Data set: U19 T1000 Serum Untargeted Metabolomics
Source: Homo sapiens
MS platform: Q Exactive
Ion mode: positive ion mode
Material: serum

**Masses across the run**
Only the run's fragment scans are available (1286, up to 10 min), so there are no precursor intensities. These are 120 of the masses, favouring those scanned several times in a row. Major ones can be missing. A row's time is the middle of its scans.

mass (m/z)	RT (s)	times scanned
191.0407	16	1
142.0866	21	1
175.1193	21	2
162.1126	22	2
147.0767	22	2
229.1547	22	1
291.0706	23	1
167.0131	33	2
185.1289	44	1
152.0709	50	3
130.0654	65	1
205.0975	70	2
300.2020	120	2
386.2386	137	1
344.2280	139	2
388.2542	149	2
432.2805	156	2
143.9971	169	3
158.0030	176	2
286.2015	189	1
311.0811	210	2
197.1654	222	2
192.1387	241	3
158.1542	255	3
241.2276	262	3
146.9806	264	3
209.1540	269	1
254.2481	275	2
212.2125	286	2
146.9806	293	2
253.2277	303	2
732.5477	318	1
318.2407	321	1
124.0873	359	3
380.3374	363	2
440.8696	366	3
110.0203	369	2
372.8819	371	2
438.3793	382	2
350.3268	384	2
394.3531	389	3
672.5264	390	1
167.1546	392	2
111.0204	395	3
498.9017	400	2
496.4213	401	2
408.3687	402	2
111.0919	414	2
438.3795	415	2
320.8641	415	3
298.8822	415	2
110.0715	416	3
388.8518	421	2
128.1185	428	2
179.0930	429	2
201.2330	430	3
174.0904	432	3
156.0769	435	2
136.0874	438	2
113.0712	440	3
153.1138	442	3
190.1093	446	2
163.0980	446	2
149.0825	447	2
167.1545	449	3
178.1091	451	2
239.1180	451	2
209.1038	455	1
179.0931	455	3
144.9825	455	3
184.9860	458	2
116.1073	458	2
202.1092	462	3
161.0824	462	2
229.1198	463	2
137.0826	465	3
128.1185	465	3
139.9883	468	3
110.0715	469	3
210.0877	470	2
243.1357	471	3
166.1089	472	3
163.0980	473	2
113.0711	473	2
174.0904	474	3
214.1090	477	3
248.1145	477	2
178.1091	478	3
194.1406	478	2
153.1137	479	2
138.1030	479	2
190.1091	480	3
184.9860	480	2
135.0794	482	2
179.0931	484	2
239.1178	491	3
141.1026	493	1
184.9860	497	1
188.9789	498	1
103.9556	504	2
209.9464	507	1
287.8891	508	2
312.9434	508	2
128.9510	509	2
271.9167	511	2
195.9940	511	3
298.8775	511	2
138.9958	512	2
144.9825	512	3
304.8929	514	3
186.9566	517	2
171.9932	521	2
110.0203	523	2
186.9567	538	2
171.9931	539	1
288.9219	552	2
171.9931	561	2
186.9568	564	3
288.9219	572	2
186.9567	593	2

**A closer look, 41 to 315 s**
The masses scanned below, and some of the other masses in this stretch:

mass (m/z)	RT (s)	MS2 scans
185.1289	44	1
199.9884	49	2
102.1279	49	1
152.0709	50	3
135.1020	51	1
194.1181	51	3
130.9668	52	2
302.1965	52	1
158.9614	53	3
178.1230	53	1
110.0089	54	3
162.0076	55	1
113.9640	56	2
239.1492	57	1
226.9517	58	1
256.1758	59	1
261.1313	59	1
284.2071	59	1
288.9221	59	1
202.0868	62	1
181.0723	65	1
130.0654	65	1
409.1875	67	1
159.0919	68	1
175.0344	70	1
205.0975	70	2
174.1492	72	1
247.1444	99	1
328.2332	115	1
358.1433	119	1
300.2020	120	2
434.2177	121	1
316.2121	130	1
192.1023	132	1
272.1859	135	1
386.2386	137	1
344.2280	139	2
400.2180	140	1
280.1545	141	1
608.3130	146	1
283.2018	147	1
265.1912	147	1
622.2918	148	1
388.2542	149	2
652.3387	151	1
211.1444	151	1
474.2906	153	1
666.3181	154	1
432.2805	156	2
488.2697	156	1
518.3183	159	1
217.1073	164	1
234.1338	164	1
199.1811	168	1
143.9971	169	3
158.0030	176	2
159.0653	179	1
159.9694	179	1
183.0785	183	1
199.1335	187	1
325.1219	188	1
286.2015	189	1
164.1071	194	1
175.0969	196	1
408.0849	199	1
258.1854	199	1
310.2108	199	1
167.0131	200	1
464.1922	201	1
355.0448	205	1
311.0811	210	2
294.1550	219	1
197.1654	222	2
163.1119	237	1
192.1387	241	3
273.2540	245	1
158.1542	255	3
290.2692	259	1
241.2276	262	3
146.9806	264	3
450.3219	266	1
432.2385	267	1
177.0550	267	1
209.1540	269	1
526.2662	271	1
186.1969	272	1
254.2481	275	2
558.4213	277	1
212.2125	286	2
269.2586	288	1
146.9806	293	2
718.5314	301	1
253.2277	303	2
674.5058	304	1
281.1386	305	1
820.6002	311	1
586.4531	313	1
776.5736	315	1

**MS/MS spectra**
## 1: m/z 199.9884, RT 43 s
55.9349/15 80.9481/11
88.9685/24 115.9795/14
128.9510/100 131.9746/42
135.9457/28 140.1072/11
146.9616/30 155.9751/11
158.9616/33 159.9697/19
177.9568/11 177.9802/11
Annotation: Likely inorganic or metal-containing ion. Confidence 0.80.

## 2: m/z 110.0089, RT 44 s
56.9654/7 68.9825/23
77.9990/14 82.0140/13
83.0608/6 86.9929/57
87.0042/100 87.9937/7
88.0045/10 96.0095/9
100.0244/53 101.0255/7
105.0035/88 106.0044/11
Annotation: Reads as magnesium adduct ion (MgC3H4NO2+). Confidence 0.96.

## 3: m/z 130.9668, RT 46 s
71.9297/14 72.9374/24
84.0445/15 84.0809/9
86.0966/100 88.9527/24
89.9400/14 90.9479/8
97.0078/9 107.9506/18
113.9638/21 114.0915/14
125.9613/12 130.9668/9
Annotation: Reads as iron adduct ion (FeC2H5NO2+). Confidence 0.97.

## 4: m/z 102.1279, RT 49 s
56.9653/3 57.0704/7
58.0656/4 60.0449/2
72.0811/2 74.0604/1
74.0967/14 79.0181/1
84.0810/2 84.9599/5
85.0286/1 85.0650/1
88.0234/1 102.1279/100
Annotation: C6H16N+; most likely C6H15N as [M+H]+. No structure assigned. Confidence 0.83.
Fragment ions:
  102.1279 C6H16N+ (precursor)
  74.0967 C4H12N+ (loss of C2H4)
  72.0811 C4H10N+ (loss of C2H6)
  58.0656 C3H8N+ (loss of C3H8)
  57.0704 C4H9+ (loss of C2H7N)
Structure candidates for C6H15N [M+H]+, most likely first:
  Triethylamine, CCN(CC)CC 0.61
  something else 0.39

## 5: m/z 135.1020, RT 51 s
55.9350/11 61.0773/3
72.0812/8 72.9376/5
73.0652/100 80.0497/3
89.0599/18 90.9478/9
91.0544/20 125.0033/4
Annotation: [M+H]+ of C6H14O3, probably 2-(2-Ethoxyethoxy)ethanol, CCOCCOCCO. Confidence 0.81. Class: Organooxygen compounds.
Fragment ions:
  89.0599 C4H9O2+ (loss of C2H6O)
  73.0652 C4H9O+ from *CCOCC
Structure candidates for C6H14O3 [M+H]+, most likely first:
  2-(2-Ethoxyethoxy)ethanol, CCOCCOCCO 0.81
  something else 0.19

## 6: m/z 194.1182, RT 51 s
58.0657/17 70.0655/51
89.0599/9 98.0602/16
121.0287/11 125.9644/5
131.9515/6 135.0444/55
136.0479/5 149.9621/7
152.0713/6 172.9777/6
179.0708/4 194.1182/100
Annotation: Best ion formula, uncertain: C11H16NO2+. Confidence 0.78.
Fragment ions:
  194.1182 C11H16NO2+ (precursor)
  152.0713 C8H10NO2+ (loss of C3H6)
  135.0444 C8H7O2+ (loss of C3H9N)
  121.0287 C7H5O2+ (loss of C4H11N)
  98.0602 C5H8NO+ (loss of C6H8O)
  70.0655 C4H8N+
  58.0657 C3H8N+

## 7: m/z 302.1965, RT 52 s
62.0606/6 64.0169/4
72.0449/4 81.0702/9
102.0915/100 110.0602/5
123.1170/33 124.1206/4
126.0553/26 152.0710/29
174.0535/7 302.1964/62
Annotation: C15H28NO5+; most likely C15H27NO5 as [M+H]+. No structure assigned. Confidence 0.74.
Fragment ions:
  302.1964 C15H28NO5+ (precursor)
  152.0710 C8H10NO2+
  126.0553 C6H8NO2+
  123.1170 C9H15+
  110.0602 C6H8NO+
  102.0915 C5H12NO+
  81.0702 C6H9+
  72.0449 C3H6NO+
  62.0606 C2H8NO+
Structure candidates for C15H27NO5 [M+H]+, most likely first:
  CC1(C)CC(OC(=O)CCC(=O)O)CC(C)(C)N1CCO 0.36
  something else 0.64

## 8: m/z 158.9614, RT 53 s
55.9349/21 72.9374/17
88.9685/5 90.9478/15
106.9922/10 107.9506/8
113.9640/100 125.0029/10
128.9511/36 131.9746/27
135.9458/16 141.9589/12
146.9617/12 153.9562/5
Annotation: Likely salt cluster ion. Confidence 0.80.

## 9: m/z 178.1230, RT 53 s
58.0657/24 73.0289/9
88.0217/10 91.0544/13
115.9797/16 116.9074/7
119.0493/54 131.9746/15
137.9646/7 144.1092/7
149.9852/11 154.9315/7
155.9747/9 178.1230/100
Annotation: Ion formula C11H16NO+; adduct and structure open.

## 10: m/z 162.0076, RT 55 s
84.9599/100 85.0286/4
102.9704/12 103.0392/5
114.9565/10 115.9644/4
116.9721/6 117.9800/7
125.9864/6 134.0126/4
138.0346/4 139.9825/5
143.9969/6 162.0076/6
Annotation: Likely inorganic or metal-containing ion. Confidence 0.80.

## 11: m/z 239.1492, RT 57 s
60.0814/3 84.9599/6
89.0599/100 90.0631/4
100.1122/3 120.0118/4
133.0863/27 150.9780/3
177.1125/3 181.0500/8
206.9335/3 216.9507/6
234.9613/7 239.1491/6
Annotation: Ion formula C10H23O6+; adduct and structure open. May be an in-source fragment. Confidence 1.00.
Fragment ions:
  239.1491 C10H23O6+ (precursor)
  133.0863 C6H13O3+
  89.0599 C4H9O2+

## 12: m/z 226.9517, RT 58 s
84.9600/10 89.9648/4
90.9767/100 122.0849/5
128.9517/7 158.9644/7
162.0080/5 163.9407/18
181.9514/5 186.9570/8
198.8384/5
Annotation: Likely salt cluster ion. Confidence 0.80.

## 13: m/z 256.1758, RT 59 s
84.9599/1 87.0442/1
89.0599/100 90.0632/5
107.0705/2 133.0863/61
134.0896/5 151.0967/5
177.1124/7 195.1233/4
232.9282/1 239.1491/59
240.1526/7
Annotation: Level 3: C10H22O6 | [M+NH4]+ | pentaethylene glycol or isomer | OCCOCCOCCOCCOCCO.
Fragment ions:
  177.1124 C8H17O4+
  133.0863 C6H13O3+
  89.0599 C4H9O2+
  87.0442 C4H7O2+

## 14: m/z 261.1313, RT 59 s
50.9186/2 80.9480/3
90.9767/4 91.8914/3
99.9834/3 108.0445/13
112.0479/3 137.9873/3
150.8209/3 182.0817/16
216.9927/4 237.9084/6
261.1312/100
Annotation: Comes out with scan 13, and the two masses fit one molecule, C10H22O6, as [M+NH4]+ there and [M+Na]+ here. So this ion is probably C10H22NaO6+.

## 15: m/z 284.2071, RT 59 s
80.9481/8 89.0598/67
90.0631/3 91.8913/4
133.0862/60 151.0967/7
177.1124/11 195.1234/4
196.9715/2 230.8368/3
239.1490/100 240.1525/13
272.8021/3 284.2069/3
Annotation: Tentatively 3,6,9,12,15-Pentaoxaheptadecan-1-ol, CCOCCOCCOCCOCCOCCO (C12H26O6, [M+NH4]+). Confidence 0.54.
Fragment ions:
  284.2069 C12H30NO6+ (precursor)
  239.1490 C10H23O6+ (loss of C2H7N)
  151.0967 C6H15O4+
  133.0862 C6H13O3+
  89.0598 C4H9O2+
Structure candidates for C12H26O6 [M+NH4]+, most likely first:
  3,6,9,12,15-Pentaoxaheptadecan-1-ol, CCOCCOCCOCCOCCOCCO 0.54
  something else 0.46

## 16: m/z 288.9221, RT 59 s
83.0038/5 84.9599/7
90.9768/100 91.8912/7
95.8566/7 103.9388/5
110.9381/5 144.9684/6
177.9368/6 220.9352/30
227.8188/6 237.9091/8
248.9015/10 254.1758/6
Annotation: Likely inorganic or metal-containing ion. Confidence 0.80.

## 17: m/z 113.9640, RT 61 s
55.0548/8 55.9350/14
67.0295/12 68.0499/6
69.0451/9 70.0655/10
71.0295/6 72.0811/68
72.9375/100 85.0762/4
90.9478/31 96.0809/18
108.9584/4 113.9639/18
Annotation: Reads as iron adduct ion (FeC2H4NO+). A better scan would help confirm this. Confidence 0.95.

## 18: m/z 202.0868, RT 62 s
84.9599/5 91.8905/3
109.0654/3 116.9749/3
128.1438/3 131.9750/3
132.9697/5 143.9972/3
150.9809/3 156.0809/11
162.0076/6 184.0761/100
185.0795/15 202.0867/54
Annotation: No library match. Candidate ion formulas, none certain: C12H12NO2+, score 0.93. Top candidate: [M+H]+ of C12H11NO2. If C12H12NO2+: fragment formulas: 184.0761 C12H10NO+, 156.0809 C11H10N+. Losses from the precursor: H2O to 184.0761, CH2O2 to 156.0809.

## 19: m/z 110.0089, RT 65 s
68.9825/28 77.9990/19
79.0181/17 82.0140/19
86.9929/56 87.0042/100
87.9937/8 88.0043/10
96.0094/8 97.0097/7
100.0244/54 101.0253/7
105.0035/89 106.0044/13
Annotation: Reads as magnesium adduct ion (MgC3H4NO2+). Confidence 0.96.

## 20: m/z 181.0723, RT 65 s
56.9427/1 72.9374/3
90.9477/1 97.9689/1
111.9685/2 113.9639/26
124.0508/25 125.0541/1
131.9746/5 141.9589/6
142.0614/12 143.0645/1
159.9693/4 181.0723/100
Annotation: Ion formula C7H9N4O2+; adduct and structure open.

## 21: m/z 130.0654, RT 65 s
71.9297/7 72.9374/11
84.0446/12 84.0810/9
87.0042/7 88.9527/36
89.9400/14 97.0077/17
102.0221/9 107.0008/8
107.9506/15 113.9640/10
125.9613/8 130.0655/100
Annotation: Best ion formula, uncertain: C9H8N+. May be an in-source fragment.

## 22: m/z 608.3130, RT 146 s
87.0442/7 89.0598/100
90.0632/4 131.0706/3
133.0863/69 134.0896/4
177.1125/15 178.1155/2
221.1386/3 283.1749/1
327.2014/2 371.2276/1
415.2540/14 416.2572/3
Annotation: C24H50NO16+; most likely C24H46O16 as [M+NH4]+. No structure assigned. Confidence 0.96.
Fragment ions:
  415.2540 C18H39O10+
  177.1125 C8H17O4+
  133.0863 C6H13O3+
  89.0598 C4H9O2+
  87.0442 C4H7O2+
Structure candidates for C24H46O16 [M+NH4]+, most likely first:
  O=C(O)C1OC(OCCOCCOCCOCCOCCOCCOCCOCCOCCO)C(O)C(O)C1O (in silico) 0.12
  something else 0.88

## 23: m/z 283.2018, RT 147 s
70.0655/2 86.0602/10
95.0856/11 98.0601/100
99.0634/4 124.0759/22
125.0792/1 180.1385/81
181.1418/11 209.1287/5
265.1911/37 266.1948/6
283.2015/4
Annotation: C15H27N2O3+; most likely C15H26N2O3 as [M+H]+. No structure assigned. Confidence 0.78.
Fragment ions:
  283.2015 C15H27N2O3+ (precursor)
  265.1911 C15H25N2O2+ (loss of H2O)
  209.1287 C11H17N2O2+ (loss of C4H10O)
  180.1385 C11H18NO+
  124.0759 C7H10NO+
  98.0601 C5H8NO+
  95.0856 C7H11+
  86.0602 C4H8NO+

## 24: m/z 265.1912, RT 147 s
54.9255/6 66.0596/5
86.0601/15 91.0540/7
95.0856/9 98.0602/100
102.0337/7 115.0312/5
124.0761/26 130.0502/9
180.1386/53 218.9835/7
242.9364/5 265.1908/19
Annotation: Appears at about the same time as scan 23, and together they fit one molecule, C15H26N2O3, as [M+H]+ there and [M+H-H2O]+ here. So this ion is probably C15H25N2O2+.
Fragment ions:
  265.1908 C15H25N2O2+ (precursor)
  180.1386 C11H18NO+ (loss of C4H7NO)
  124.0761 C7H10NO+
  102.0337 C7H4N+
  98.0602 C5H8NO+
  95.0856 C7H11+
  91.0540 C7H7+
  86.0601 C4H8NO+

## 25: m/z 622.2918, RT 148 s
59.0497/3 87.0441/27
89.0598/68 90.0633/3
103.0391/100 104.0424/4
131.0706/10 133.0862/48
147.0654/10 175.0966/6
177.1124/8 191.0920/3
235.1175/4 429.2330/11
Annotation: C24H48NO17+; most likely C24H44O17 as [M+NH4]+. No structure assigned. Confidence 0.97.
Fragment ions:
  429.2330 C18H37O11+
  235.1175 C10H19O6+
  177.1124 C8H17O4+
  175.0966 C8H15O4+
  147.0654 C6H11O4+
  133.0862 C6H13O3+
  131.0706 C6H11O3+
  103.0391 C4H7O3+
  89.0598 C4H9O2+
  87.0441 C4H7O2+
Structure candidates for C24H44O17 [M+NH4]+, most likely first:
  O=C(COCCOCCOCCOCCOCCOCCOCCOCCO)OC1OC(C(=O)O)C(O)C(O)C1O (in silico) 0.14
  something else 0.86

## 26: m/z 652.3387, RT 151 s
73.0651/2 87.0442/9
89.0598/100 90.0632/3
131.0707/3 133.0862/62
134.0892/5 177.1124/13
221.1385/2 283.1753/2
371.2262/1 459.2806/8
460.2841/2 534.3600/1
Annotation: C26H54NO17+; most likely C26H50O17 as [M+NH4]+. No structure assigned. Confidence 0.97.
Fragment ions:
  459.2806 C20H43O11+
  177.1124 C8H17O4+
  133.0862 C6H13O3+
  89.0598 C4H9O2+
  87.0442 C4H7O2+
Structure candidates for C26H50O17 [M+NH4]+, most likely first:
  O=C(O)C1OC(OCCOCCOCCOCCOCCOCCOCCOCCOCCOCCO)C(O)C(O)C1O (in silico) 0.15
  something else 0.85

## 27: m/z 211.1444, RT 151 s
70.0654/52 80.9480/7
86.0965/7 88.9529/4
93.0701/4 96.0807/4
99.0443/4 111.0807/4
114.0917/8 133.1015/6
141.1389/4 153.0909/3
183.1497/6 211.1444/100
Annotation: Level 3: C11H18N2O2 | [M+H]+ | Cyclo(proline-leucine) or isomer | CC(C)CC1NC(=O)C2CCCN2C1=O.
Fragment ions:
  211.1444 C11H19N2O2+ (precursor)
  183.1497 C10H19N2O+ (loss of CO)
  114.0917 C6H12NO+ (loss of C5H7NO)
  86.0965 C5H12N+
  70.0654 C4H8N+

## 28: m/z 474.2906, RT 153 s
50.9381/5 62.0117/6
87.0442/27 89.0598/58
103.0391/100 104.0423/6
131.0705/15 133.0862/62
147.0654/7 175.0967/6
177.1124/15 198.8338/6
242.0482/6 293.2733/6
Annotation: C20H44NO11+; most likely C20H40O11 as [M+NH4]+. No structure assigned. Confidence 0.96.
Fragment ions:
  177.1124 C8H17O4+
  175.0967 C8H15O4+
  147.0654 C6H11O4+
  133.0862 C6H13O3+
  131.0705 C6H11O3+
  103.0391 C4H7O3+
  89.0598 C4H9O2+
  87.0442 C4H7O2+
Structure candidates for C20H40O11 [M+NH4]+, most likely first:
  CCOC(=O)COCCOCCOCCOCCOCCOCCOCCOCCO (in silico) 0.19
  something else 0.81

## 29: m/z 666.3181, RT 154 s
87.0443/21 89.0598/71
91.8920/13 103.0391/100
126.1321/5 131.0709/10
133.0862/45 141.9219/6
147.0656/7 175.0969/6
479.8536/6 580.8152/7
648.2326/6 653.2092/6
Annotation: C26H52NO18+; most likely C26H48O18 as [M+NH4]+. No structure assigned. Confidence 0.94. Class: Organooxygen compounds.
Fragment ions:
  175.0969 C8H15O4+
  147.0656 C6H11O4+
  133.0862 C6H13O3+
  131.0709 C6H11O3+
  103.0391 C4H7O3+
  89.0598 C4H9O2+
  87.0443 C4H7O2+
Structure candidates for C26H48O18 [M+NH4]+, most likely first:
  O=C(COCCOCCOCCOCCOCCOCCOCCOCCOCCO)OC1OC(C(=O)O)C(O)C(O)C1O (in silico) 0.09
  O=C(O)COCCOCCOCCOCCOCCOCCOCCOCCOCCOC1OC(C(=O)O)C(O)C(O)C1O (in silico) 0.04
  something else 0.87

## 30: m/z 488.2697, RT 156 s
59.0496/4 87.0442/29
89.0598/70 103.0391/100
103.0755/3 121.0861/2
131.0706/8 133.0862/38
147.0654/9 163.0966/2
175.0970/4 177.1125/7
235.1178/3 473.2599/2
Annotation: C20H42NO12+; most likely C20H38O12 as [M+NH4]+. No structure assigned. Confidence 0.96.
Fragment ions:
  177.1125 C8H17O4+
  175.0970 C8H15O4+
  147.0654 C6H11O4+
  133.0862 C6H13O3+
  131.0706 C6H11O3+
  103.0391 C4H7O3+
  89.0598 C4H9O2+
  87.0442 C4H7O2+
Structure candidates for C20H38O12 [M+NH4]+, most likely first:
  COC(=O)CCOCCOCCOCCOCCOCCOCCOCCOCC(=O)O 0.25
  CC(=O)OCCOCCOCCOCCOCCOCCOCCOCCOCC(=O)O 0.17
  O=CCOCCOCCOCCOCCOCCOCCOCCOCCOCC(=O)O (in silico) 0.03
  something else 0.55

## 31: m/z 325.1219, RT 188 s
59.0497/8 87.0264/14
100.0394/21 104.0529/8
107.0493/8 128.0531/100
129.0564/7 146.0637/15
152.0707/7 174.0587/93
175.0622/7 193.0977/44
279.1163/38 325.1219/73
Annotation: Ion formula C15H21N2O4S+; adduct and structure open. Confidence 1.00. Class: Carboxylic acids and derivatives.
Fragment ions:
  325.1219 C15H21N2O4S+ (precursor)
  279.1163 C14H19N2O2S+ (loss of CH2O2)
  193.0977 C10H13N2O2+
  174.0587 C7H12NO2S+
  152.0707 C8H10NO2+
  146.0637 C6H12NOS+
  128.0531 C6H10NS+
  107.0493 C7H7O+
  104.0529 C4H10NS+
  100.0394 C4H6NO2+
  87.0264 C4H7S+
  59.0497 C3H7O+

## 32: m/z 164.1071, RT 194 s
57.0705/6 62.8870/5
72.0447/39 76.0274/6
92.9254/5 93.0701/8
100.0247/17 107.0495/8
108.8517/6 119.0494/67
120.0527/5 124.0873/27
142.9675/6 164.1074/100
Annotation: C10H14NO+; most likely C10H13NO as [M+H]+. No structure assigned. Confidence 0.98.
Fragment ions:
  164.1074 C10H14NO+ (precursor)
  119.0494 C8H7O+ (loss of C2H7N)
  107.0495 C7H7O+ (loss of C3H7N)
  93.0701 C7H9+ (loss of C3H5NO)
  72.0447 C3H6NO+ (loss of C7H8)
  57.0705 C4H9+
Structure candidates for C10H13NO [M+H]+, most likely first:
  n,n,3-trimethylbenzamide, Cc1cccc(C(=O)N(C)C)c1 0.10
  N,N-dimethylcyclohepta-1,3,6-triene-1-carboxamide, CN(C)C(=O)C1=CC=CCC=C1 0.09
  N,N,4-trimethylbenzamide, Cc1ccc(C(=O)N(C)C)cc1 0.06
  N,N,2-trimethylbenzamide, Cc1ccccc1C(=O)N(C)C 0.06
  something else 0.69

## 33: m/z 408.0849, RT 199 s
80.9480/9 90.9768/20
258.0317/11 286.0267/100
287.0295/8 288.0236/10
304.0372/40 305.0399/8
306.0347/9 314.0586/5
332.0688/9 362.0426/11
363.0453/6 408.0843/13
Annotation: C19H19ClNO7+; most likely C19H18ClNO7 as [M+H]+. No structure assigned. Confidence 0.98.
Fragment ions:
  408.0843 C19H19ClNO7+ (precursor)
  362.0426 C17H13ClNO6+ (loss of C2H6O)
  332.0688 C17H15ClNO4+ (loss of C2H4O3)
  314.0586 C17H13ClNO3+ (loss of C2H6O4)
  304.0372 C15H11ClNO4+
  286.0267 C15H9ClNO3+
  258.0317 C14H9ClNO2+
Structure candidates for C19H18ClNO7 [M+H]+, most likely first:
  CCOC(=O)c1c(COCC(=O)O)nc(C)c(C(=O)O)c1-c1ccccc1Cl 0.49
  CCOC(=O)c1c(C)nc(CO)c(C(=O)OCC(=O)O)c1-c1ccccc1Cl (in silico) 0.03
  something else 0.48

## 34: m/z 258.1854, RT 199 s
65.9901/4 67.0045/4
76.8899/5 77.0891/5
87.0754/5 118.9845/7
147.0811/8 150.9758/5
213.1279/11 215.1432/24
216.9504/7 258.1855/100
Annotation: C17H24NO+; most likely C17H23NO as [M+H]+. No structure assigned. Confidence 0.99.
Fragment ions:
  258.1855 C17H24NO+ (precursor)
  215.1432 C15H19O+ (loss of C2H5N)
  213.1279 C15H17O+ (loss of C2H7N)
  147.0811 C10H11O+
  67.0045 C3HNO+•
Structure candidates for C17H23NO [M+H]+, most likely first:
  3-Methoxymorphinan, COc1ccc2c(c1)C13CCCCC1C(C2)NCC3 0.49
  COc1cccc2c1CC1NCCC23CCCCC13 0.07
  COc1ccc2c(c1)C13CCCCC1(CCN3)CC2 0.06
  Cc1cc2c(cc1O)C13CCCCC1C(C2)NCC3 0.03
  COc1ccc2c(c1)CC1NCCC23CCCCC13 0.03
  something else 0.32

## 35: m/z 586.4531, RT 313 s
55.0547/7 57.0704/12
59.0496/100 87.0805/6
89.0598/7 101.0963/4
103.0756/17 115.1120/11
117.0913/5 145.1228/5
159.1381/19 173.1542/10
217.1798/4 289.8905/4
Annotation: C29H64NO10+; most likely C29H60O10 as [M+NH4]+. No structure assigned. Confidence 0.90.
Fragment ions:
  217.1798 C12H25O3+
  173.1542 C10H21O2+
  159.1381 C9H19O2+
  145.1228 C8H17O2+
  117.0913 C6H13O2+
  115.1120 C7H15O+
  103.0756 C5H11O2+
  101.0963 C6H13O+
  89.0598 C4H9O2+
  87.0805 C5H11O+
  59.0496 C3H7O+
  57.0704 C4H9+
  55.0547 C4H7+

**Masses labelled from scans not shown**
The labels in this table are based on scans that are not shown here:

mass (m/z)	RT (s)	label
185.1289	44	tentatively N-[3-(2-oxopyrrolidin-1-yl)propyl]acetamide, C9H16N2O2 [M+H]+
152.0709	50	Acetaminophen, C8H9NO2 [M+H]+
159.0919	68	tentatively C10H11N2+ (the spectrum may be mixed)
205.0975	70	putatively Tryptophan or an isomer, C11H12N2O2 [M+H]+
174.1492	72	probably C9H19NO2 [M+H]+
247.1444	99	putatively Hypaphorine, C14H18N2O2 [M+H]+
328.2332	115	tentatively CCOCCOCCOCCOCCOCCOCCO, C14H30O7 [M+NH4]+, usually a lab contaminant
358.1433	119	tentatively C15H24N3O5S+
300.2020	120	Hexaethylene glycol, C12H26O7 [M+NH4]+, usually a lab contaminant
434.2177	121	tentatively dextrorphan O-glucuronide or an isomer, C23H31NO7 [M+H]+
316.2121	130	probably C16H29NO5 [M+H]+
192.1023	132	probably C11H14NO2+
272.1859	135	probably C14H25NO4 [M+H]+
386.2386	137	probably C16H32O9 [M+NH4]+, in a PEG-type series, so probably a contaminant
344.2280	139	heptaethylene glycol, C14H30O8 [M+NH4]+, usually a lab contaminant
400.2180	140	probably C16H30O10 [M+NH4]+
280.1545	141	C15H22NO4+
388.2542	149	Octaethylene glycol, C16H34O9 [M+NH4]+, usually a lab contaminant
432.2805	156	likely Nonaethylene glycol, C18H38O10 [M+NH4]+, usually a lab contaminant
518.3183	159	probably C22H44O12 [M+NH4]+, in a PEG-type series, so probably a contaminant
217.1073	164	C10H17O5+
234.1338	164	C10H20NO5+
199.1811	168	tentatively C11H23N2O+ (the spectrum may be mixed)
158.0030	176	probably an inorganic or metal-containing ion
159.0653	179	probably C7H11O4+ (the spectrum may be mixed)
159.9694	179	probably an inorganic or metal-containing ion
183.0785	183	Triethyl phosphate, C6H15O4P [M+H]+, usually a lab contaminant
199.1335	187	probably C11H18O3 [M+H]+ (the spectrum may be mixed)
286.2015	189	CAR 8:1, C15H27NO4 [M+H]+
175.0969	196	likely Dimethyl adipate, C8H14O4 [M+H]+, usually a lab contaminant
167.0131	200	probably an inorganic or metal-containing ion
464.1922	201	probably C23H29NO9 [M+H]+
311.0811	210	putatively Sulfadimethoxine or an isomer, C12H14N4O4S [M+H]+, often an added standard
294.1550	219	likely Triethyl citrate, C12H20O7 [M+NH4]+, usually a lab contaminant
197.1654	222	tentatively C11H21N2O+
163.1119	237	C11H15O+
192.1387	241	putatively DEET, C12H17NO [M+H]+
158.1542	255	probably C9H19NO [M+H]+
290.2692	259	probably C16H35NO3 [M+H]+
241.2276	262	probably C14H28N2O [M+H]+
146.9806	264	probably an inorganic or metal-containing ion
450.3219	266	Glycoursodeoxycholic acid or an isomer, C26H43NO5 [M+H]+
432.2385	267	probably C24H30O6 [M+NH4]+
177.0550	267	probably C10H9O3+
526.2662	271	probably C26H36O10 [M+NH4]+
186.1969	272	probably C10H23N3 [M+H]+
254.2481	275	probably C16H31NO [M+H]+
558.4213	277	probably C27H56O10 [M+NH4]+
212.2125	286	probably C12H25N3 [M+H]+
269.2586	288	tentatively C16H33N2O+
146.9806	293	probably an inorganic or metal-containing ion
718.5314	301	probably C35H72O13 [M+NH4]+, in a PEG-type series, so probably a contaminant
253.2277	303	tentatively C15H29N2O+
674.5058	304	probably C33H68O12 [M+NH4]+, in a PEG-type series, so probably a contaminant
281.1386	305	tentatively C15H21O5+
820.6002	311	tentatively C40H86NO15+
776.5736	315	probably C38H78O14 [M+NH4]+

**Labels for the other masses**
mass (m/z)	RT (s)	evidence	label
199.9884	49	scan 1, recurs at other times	probably an inorganic or metal-containing ion (perhaps background, or a peak's tail)
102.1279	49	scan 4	probably C6H15N [M+H]+
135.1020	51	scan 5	likely 2-(2-Ethoxyethoxy)ethanol, C6H14O3 [M+H]+, usually a lab contaminant
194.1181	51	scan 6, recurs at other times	tentatively C11H16NO2+ (perhaps background, or a peak's tail)
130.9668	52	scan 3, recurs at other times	probably an iron adduct ion (perhaps background, or a peak's tail)
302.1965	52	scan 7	probably C15H27NO5 [M+H]+
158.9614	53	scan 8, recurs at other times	probably a salt cluster ion (perhaps background, or a peak's tail)
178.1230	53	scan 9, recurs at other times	probably C11H16NO+ (perhaps background, or a peak's tail)
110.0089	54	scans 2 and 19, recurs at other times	probably a magnesium adduct ion (perhaps background, or a peak's tail)
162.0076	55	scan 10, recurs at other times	probably an inorganic or metal-containing ion (perhaps background, or a peak's tail)
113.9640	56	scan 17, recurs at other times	probably an iron adduct ion (perhaps background, or a peak's tail)
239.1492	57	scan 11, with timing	probably [M+H]+ of the molecule that gives 256.1758 (tentatively pentaethylene glycol or an isomer), usually a lab contaminant
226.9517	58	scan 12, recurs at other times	probably a salt cluster ion (perhaps background, or a peak's tail)
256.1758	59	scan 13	tentatively pentaethylene glycol or an isomer, C10H22O6 [M+NH4]+, usually a lab contaminant
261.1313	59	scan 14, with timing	probably [M+Na]+ of the molecule that gives 256.1758 (tentatively pentaethylene glycol or an isomer), usually a lab contaminant
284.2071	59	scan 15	tentatively 3,6,9,12,15-Pentaoxaheptadecan-1-ol, C12H26O6 [M+NH4]+, usually a lab contaminant
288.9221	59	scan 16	probably an inorganic or metal-containing ion
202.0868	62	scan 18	unknown
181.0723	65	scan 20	probably C7H9N4O2+
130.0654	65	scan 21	tentatively C9H8N+
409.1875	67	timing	probably [2M+H]+ of the molecule that gives 205.0975 (putatively Tryptophan or an isomer)
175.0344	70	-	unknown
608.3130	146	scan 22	probably C24H46O16 [M+NH4]+
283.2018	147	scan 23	probably C15H26N2O3 [M+H]+
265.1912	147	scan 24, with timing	probably [M+H-H2O]+ of the molecule that gives 283.2018 (C15H26N2O3)
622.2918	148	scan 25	probably C24H44O17 [M+NH4]+
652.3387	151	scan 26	probably C26H50O17 [M+NH4]+
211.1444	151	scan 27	tentatively Cyclo(proline-leucine) or an isomer, C11H18N2O2 [M+H]+
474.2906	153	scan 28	probably C20H40O11 [M+NH4]+, in a PEG-type series, so probably a contaminant
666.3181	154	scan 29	probably C26H48O18 [M+NH4]+
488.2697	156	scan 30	probably C20H38O12 [M+NH4]+
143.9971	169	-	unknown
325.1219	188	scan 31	C15H21N2O4S+
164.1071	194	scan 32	probably C10H13NO [M+H]+
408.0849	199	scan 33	probably C19H18ClNO7 [M+H]+
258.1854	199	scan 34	probably C17H23NO [M+H]+
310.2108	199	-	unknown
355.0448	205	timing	probably [M+2Na-H]+ of the molecule that gives 311.0811 (putatively Sulfadimethoxine or an isomer), often an added standard
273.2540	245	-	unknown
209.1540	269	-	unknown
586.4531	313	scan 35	probably C29H60O10 [M+NH4]+, in a PEG-type series, so probably a contaminant

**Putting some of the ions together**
- At 59 s, 3 masses probably come from one molecule, tentatively pentaethylene glycol or an isomer (C10H22O6), usually a lab contaminant: 256.1758 [M+NH4]+, 239.1492 [M+H]+ and 261.1313 [M+Na]+.
- At 70 s, 2 masses probably come from one molecule, putatively Tryptophan or an isomer (C11H12N2O2): 205.0975 [M+H]+ and 409.1875 [2M+H]+.
- At 147 s, 2 masses probably come from one molecule, C15H26N2O3: 283.2018 [M+H]+ and 265.1912 [M+H-H2O]+.
- At 210 s, 2 masses probably come from one molecule, putatively Sulfadimethoxine or an isomer (C12H14N4O4S), often an added standard: 311.0811 [M+H]+ and 355.0448 [M+2Na-H]+.